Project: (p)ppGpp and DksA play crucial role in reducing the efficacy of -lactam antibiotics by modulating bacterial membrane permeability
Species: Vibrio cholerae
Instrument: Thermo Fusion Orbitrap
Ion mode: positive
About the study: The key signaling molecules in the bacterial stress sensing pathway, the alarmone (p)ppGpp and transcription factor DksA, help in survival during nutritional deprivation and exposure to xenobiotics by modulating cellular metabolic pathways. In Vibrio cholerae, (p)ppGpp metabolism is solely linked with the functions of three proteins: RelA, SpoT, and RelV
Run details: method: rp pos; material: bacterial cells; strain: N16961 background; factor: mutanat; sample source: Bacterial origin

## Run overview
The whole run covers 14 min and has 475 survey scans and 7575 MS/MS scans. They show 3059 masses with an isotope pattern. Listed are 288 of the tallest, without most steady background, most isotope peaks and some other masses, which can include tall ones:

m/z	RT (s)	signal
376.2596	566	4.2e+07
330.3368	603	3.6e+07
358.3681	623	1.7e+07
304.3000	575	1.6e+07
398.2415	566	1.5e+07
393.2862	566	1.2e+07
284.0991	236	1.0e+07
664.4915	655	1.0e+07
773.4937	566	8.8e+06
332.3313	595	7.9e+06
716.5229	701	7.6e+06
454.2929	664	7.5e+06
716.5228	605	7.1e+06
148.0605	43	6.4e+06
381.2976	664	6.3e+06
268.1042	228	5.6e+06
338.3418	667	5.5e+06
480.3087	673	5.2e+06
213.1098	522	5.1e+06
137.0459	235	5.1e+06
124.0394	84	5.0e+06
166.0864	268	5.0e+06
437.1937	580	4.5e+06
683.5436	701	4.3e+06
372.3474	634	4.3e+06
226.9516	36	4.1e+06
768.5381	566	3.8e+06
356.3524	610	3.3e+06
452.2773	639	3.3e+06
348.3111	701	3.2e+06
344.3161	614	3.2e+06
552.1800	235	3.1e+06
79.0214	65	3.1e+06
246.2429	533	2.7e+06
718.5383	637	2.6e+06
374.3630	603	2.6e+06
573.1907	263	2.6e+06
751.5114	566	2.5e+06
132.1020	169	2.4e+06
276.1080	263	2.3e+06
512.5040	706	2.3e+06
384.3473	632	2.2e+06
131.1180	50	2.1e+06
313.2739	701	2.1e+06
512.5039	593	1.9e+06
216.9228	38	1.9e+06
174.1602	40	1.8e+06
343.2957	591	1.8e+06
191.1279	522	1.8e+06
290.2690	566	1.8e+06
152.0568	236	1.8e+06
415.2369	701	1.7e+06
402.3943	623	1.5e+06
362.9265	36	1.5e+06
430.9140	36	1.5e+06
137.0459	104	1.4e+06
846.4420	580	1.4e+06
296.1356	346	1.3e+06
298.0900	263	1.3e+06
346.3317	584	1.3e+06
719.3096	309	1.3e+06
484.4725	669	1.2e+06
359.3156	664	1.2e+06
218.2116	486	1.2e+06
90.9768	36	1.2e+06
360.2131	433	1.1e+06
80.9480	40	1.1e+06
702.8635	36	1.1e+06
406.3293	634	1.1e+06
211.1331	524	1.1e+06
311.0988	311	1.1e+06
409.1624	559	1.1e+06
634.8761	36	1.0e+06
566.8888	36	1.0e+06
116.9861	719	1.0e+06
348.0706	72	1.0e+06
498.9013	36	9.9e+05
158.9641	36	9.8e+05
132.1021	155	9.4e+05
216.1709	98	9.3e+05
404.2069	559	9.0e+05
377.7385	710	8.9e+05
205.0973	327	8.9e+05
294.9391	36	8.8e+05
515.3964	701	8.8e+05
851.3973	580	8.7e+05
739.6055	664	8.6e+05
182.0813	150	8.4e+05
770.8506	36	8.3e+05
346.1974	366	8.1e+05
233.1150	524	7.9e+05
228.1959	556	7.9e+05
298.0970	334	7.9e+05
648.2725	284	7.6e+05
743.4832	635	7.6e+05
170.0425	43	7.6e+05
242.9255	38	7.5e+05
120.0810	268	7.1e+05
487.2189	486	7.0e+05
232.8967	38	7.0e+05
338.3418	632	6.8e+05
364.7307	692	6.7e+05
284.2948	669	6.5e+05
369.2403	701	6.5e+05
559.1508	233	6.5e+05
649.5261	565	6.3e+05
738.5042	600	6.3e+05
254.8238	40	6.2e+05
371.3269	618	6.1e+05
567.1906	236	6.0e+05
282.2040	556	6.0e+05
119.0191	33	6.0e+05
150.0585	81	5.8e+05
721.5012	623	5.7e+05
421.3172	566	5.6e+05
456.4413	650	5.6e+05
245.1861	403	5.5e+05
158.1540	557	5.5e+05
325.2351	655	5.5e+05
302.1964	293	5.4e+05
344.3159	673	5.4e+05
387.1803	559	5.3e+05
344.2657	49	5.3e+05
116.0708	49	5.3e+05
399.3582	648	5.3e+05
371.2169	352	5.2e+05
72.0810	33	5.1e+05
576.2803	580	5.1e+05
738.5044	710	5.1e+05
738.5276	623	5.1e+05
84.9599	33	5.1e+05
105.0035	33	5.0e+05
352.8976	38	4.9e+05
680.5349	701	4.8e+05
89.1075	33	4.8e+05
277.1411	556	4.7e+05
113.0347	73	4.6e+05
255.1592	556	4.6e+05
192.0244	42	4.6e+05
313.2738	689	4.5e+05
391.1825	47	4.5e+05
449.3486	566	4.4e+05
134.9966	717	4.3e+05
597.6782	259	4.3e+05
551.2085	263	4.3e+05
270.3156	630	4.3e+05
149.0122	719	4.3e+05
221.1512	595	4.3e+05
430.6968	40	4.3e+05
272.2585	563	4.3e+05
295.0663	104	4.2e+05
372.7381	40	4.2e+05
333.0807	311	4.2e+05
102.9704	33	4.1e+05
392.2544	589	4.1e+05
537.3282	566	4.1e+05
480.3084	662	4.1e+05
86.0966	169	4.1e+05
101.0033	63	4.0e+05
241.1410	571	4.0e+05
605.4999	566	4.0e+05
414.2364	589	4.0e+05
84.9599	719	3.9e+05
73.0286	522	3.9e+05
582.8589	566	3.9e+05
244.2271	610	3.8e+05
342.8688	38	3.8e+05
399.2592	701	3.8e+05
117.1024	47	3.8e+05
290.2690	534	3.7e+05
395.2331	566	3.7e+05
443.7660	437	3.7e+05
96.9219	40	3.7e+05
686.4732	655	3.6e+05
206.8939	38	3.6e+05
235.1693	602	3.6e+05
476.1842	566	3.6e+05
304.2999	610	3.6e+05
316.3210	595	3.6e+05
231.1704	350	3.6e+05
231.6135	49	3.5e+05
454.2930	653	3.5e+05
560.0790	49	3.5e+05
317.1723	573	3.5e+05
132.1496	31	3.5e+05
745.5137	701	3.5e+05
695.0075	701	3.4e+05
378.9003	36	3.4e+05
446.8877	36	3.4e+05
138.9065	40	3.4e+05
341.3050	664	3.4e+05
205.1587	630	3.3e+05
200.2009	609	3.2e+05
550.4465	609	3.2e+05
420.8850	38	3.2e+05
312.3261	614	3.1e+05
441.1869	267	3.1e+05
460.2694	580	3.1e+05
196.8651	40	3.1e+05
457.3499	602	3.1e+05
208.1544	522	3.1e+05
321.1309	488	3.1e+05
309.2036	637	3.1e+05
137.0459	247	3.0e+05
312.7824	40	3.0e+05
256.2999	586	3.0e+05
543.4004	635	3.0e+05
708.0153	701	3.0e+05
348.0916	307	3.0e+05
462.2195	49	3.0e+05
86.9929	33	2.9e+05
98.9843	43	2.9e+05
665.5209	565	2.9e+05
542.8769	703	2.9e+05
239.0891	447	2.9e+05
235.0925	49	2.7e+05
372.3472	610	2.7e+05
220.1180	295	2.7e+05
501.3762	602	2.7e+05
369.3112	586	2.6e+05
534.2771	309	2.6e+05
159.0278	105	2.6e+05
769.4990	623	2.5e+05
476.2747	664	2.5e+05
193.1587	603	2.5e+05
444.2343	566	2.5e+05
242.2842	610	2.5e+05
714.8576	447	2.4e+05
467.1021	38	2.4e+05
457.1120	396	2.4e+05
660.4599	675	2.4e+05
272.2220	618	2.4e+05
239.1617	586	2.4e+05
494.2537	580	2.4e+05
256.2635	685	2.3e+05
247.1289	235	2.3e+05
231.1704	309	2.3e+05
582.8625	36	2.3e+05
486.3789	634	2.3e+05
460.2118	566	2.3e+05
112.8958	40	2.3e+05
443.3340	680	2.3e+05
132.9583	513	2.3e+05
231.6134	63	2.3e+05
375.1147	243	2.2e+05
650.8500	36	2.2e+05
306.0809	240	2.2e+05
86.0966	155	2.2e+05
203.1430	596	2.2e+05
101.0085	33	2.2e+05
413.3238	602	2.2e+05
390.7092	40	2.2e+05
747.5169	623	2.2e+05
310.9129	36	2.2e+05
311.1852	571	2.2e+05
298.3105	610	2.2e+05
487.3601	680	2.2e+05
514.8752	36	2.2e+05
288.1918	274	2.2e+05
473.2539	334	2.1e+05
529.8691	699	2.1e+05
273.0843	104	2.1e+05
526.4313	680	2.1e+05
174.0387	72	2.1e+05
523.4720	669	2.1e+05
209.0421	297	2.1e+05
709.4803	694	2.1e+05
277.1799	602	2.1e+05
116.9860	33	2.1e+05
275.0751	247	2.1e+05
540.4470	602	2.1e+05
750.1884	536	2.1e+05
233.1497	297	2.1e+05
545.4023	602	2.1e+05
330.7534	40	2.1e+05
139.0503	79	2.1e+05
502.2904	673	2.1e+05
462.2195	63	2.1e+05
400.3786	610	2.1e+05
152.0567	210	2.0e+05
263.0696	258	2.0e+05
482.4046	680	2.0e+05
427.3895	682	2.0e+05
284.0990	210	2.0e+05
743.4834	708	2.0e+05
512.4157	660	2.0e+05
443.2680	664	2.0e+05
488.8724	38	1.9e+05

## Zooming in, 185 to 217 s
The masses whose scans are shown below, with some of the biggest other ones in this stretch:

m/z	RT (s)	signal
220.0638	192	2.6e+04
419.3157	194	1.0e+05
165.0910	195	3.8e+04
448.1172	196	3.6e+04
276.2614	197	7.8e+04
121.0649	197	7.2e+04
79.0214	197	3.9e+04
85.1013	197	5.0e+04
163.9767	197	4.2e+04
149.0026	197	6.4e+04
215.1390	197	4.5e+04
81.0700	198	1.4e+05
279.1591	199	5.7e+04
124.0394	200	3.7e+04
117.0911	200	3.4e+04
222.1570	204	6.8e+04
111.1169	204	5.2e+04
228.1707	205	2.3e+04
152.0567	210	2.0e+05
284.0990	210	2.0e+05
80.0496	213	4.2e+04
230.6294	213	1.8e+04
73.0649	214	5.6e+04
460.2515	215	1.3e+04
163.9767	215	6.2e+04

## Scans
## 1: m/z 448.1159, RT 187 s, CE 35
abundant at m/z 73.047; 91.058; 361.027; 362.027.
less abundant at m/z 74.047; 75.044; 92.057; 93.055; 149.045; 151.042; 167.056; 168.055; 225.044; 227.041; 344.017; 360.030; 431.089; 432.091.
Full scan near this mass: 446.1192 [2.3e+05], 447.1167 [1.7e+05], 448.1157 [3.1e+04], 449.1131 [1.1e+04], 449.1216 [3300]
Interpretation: Likely metal adduct ion. Estimated probability 0.89.

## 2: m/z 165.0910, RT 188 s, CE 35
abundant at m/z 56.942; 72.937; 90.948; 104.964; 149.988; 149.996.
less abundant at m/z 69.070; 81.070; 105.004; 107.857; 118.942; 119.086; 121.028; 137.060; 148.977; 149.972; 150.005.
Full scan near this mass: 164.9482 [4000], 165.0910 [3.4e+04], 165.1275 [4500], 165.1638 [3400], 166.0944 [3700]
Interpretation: Ion formula C10H13O2+; adduct and structure open. May be an in-source fragment. Some main peaks are unassigned, so the spectrum may be mixed.

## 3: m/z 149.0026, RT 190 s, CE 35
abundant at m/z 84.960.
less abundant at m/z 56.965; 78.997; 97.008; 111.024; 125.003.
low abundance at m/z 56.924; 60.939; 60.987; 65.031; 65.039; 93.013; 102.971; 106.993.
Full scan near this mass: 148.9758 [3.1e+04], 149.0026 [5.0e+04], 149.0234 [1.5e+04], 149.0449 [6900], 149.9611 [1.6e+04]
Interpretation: Reads as calcium adduct ion (CaC5H5N2O+). Estimated probability 0.70. The spectrum may be mixed.

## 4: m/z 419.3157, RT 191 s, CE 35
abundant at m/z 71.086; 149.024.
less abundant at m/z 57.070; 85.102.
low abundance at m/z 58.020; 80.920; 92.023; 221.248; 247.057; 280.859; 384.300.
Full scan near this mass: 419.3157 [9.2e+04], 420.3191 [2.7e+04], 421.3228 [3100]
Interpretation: Formula candidates: C26H43O4+, score 0.85. The first would be C26H42O4 as [M+H]+. Under C26H43O4+: assigned ions: 149.024 C8H5O3+, 85.102 C6H13+, 71.086 C5H11+, 57.070 C4H9+. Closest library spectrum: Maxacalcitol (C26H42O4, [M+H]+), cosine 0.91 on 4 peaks; too weak to name it.

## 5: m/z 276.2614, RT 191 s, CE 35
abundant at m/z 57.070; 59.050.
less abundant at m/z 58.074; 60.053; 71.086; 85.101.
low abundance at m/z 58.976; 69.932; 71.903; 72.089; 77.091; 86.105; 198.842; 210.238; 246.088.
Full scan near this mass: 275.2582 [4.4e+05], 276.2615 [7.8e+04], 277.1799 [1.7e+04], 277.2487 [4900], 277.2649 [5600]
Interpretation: Ion C16H35O3+, likely [M+H]+ of C16H34O3; structure open. The selected precursor is its M+1 isotope peak. Estimated probability 0.92.

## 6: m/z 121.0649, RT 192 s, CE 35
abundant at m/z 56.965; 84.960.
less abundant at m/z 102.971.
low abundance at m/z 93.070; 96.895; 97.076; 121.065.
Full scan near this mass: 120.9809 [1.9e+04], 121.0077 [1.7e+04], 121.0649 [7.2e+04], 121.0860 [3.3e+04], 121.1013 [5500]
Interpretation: Ion formula probably C8H9O+. This spectrum alone may not be enough to confirm it. Some main peaks are unassigned, so the spectrum may be mixed. The spectrum may be mixed.

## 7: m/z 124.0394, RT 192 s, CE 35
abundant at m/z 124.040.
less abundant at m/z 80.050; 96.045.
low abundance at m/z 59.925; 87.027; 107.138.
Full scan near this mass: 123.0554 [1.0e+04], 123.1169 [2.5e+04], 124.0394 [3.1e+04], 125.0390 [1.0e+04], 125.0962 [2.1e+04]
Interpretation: [M+H]+ of C6H5NO2; best candidate, uncertain: nicotinic acid, O=C(O)c1cccnc1. Estimated probability 0.54. Class: Pyridines and derivatives.
Possible structures for C6H5NO2 [M+H]+ (probability): nicotinic acid, O=C(O)c1cccnc1 (0.54); Isonicotinic acid, O=C(O)c1ccncc1 (0.18); something else (0.28)
Fragment ions: 124.040 C6H6NO2+ precursor; 96.045 C5H6NO+; 80.050 C5H6N+

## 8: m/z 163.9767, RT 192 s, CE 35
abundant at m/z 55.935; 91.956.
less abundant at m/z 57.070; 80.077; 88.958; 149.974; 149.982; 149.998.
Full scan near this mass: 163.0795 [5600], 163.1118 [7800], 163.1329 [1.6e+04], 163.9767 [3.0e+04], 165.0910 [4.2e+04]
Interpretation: Likely inorganic or metal-containing ion. Estimated probability 0.65.

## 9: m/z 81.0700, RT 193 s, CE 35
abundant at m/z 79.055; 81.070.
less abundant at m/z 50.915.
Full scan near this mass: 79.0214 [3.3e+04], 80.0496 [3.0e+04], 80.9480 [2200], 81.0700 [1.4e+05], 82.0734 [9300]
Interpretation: Ion formula C6H9+; adduct and structure open. This scan alone may not settle the call.

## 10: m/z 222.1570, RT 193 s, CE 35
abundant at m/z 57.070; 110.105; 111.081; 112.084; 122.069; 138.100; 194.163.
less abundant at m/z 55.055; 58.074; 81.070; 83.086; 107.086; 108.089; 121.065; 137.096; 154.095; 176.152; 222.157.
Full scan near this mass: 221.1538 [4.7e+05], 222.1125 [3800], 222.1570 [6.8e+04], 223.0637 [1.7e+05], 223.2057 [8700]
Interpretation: Ion formula C14H21O2+; adduct and structure open. The selected precursor is its M+1 isotope peak.

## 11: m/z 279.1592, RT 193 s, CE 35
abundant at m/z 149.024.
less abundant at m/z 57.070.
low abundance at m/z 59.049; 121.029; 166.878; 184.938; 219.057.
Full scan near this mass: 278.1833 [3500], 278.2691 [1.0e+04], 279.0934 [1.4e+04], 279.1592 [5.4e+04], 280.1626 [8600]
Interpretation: [M+H]+ of C16H22O4; probably Dibutyl phthalate, CCCCOC(=O)c1ccccc1C(=O)OCCCC or a near isomer. Estimated probability 0.82. Class: Benzene and substituted derivatives.
Fragment ions: 149.024 C8H5O3+; 121.029 C7H5O2+; 57.070 C4H9+

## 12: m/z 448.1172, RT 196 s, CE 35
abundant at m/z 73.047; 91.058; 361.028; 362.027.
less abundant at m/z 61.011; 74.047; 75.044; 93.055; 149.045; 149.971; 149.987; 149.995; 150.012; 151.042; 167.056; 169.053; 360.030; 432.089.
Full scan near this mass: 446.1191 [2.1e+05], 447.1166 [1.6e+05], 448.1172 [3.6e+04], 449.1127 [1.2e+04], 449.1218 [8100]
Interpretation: Likely metal adduct ion. Estimated probability 0.89.

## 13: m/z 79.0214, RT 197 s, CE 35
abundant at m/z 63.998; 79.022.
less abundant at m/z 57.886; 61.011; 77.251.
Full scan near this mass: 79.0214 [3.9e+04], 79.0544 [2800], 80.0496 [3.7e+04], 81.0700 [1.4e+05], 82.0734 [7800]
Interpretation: Best structure, with high confidence: Dimethyl sulfoxide, C[S+](C)[O-] (C2H6OS, [M+H]+). Estimated probability 0.90.
Possible structures for C2H6OS [M+H]+ (probability): Dimethyl sulfoxide, C[S+](C)[O-] (0.90); something else (0.10)
Fragment ions: 79.022 C2H7OS+ precursor; 61.011 C2H5S+

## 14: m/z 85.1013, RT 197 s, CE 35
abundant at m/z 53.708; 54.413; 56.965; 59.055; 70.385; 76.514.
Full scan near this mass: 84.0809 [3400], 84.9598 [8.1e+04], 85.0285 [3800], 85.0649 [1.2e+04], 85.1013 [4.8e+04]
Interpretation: Ion formula probably C6H13+. This scan alone may not settle the call. Some main peaks are unassigned, so the spectrum may be mixed. The spectrum may be mixed.

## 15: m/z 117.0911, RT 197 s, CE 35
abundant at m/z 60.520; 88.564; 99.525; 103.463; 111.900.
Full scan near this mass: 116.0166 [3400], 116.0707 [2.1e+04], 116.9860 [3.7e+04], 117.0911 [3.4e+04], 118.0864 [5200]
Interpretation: Ion formula C6H13O2+; adduct and structure open. This scan alone may not settle the call. Some main peaks are unassigned, so the spectrum may be mixed. The spectrum may be mixed.

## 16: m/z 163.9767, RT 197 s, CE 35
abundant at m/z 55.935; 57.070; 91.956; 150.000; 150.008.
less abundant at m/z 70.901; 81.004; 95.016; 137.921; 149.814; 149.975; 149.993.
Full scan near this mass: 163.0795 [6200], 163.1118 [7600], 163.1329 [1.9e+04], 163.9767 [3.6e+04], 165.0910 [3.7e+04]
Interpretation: Likely inorganic or metal-containing ion. This scan alone may not settle the call. Estimated probability 0.78.

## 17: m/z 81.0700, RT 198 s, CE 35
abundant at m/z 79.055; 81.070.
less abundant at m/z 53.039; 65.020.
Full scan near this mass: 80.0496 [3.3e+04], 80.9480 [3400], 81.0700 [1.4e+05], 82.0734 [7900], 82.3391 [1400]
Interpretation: Ion formula C6H9+; adduct and structure open.

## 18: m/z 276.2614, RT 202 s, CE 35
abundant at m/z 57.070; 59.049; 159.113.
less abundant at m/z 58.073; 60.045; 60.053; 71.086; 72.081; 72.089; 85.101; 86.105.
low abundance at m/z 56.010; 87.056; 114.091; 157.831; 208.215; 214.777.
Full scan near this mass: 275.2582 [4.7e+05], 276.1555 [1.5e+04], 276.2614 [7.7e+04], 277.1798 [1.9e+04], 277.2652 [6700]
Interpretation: Ion C16H35O3+, likely [M+H]+ of C16H34O3; structure open. The selected precursor is its M+1 isotope peak. Estimated probability 0.91.

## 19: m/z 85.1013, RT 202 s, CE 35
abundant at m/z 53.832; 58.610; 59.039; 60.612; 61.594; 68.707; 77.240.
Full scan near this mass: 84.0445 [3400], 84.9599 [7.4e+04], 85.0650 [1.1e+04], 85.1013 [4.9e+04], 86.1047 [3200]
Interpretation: Ion formula C6H13+; adduct and structure open. This scan alone may not settle the call. Some main peaks are unassigned, so the spectrum may be mixed. The spectrum may be mixed.

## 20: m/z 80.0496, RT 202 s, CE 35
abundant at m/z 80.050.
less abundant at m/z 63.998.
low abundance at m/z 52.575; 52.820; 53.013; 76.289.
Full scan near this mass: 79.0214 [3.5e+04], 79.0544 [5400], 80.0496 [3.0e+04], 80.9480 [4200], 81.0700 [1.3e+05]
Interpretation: Ion formula C5H6N+; adduct and structure open. This scan alone may not settle the call.

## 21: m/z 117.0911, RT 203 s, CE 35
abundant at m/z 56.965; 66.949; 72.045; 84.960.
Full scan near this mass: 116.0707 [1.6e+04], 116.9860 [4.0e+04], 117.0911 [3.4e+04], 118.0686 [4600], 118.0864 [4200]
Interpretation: Ion C6H13O2+, likely [M+H]+ of C6H12O2; structure open. Some main peaks are unassigned, so the spectrum may be mixed. The spectrum may be mixed.

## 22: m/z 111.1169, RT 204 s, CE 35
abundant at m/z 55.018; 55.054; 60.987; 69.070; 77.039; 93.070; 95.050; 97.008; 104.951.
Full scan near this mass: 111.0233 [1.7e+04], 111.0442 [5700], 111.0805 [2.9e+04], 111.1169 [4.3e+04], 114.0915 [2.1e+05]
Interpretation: Ion formula C8H15+; adduct and structure open. Some main peaks are unassigned, so the spectrum may be mixed. The spectrum may be mixed.

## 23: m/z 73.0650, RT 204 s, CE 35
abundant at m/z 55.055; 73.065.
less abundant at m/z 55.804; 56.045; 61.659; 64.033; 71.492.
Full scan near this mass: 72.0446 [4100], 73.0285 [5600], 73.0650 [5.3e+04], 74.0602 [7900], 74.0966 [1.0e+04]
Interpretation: Ion formula C4H9O+; adduct and structure open. Estimated probability 1.00.
Possible structures for C4H8O [M+H]+ (probability): 2-methylpropanal, CC(C)C=O (0.33); Butanone, CCC(C)=O (0.12); Butanal, CCCC=O (0.08); something else (0.47)
Fragment ions: 73.065 C4H9O+ precursor; 55.055 C4H7+

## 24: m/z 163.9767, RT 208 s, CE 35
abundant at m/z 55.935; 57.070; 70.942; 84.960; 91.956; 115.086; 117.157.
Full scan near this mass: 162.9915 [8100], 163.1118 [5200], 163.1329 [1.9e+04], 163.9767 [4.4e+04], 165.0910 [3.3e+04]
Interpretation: Reads as iron adduct ion (FeC3H8O4+). This scan alone may not settle the call. Estimated probability 0.83.

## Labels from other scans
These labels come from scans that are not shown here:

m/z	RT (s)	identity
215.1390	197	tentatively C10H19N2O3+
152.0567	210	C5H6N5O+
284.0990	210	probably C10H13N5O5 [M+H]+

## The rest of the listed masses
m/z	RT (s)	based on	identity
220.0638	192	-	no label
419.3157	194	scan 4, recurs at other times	no label (perhaps background, or a peak's tail)
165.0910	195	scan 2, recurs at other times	probably C10H13O2+ (the spectrum may be mixed) (perhaps background, or a peak's tail)
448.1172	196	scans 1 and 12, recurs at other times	probably a metal adduct ion (perhaps background, or a peak's tail)
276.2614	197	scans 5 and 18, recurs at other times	perhaps an isotope peak of C16H35O3+ (perhaps background, or a peak's tail)
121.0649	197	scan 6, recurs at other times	tentatively C8H9O+ (the spectrum may be mixed) (perhaps background, or a peak's tail)
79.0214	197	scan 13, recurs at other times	Dimethyl sulfoxide, C2H6OS [M+H]+, usually a lab contaminant (perhaps background, or a peak's tail)
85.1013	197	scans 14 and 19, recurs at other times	tentatively C6H13+ (the spectrum may be mixed) (perhaps background, or a peak's tail)
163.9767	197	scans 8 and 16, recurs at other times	probably an inorganic or metal-containing ion (perhaps background, or a peak's tail)
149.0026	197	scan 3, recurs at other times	probably a calcium adduct ion (perhaps background, or a peak's tail)
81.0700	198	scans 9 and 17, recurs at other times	probably C6H9+ (perhaps background, or a peak's tail)
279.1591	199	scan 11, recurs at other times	likely Dibutyl phthalate or an isomer, C16H22O4 [M+H]+, usually a lab contaminant (perhaps background, or a peak's tail)
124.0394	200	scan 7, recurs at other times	tentatively nicotinic acid, C6H5NO2 [M+H]+ (perhaps background, or a peak's tail)
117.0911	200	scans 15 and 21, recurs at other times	probably C6H12O2 [M+H]+ (the spectrum may be mixed) (perhaps background, or a peak's tail)
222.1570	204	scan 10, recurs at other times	perhaps an isotope peak of C14H21O2+ (perhaps background, or a peak's tail)
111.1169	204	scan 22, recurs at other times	probably C8H15+ (the spectrum may be mixed) (perhaps background, or a peak's tail)
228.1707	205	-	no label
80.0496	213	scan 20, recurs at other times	probably C5H6N+ (perhaps background, or a peak's tail)
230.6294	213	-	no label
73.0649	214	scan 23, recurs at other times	C4H9O+ (perhaps background, or a peak's tail)
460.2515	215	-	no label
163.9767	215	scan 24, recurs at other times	probably an iron adduct ion (perhaps background, or a peak's tail)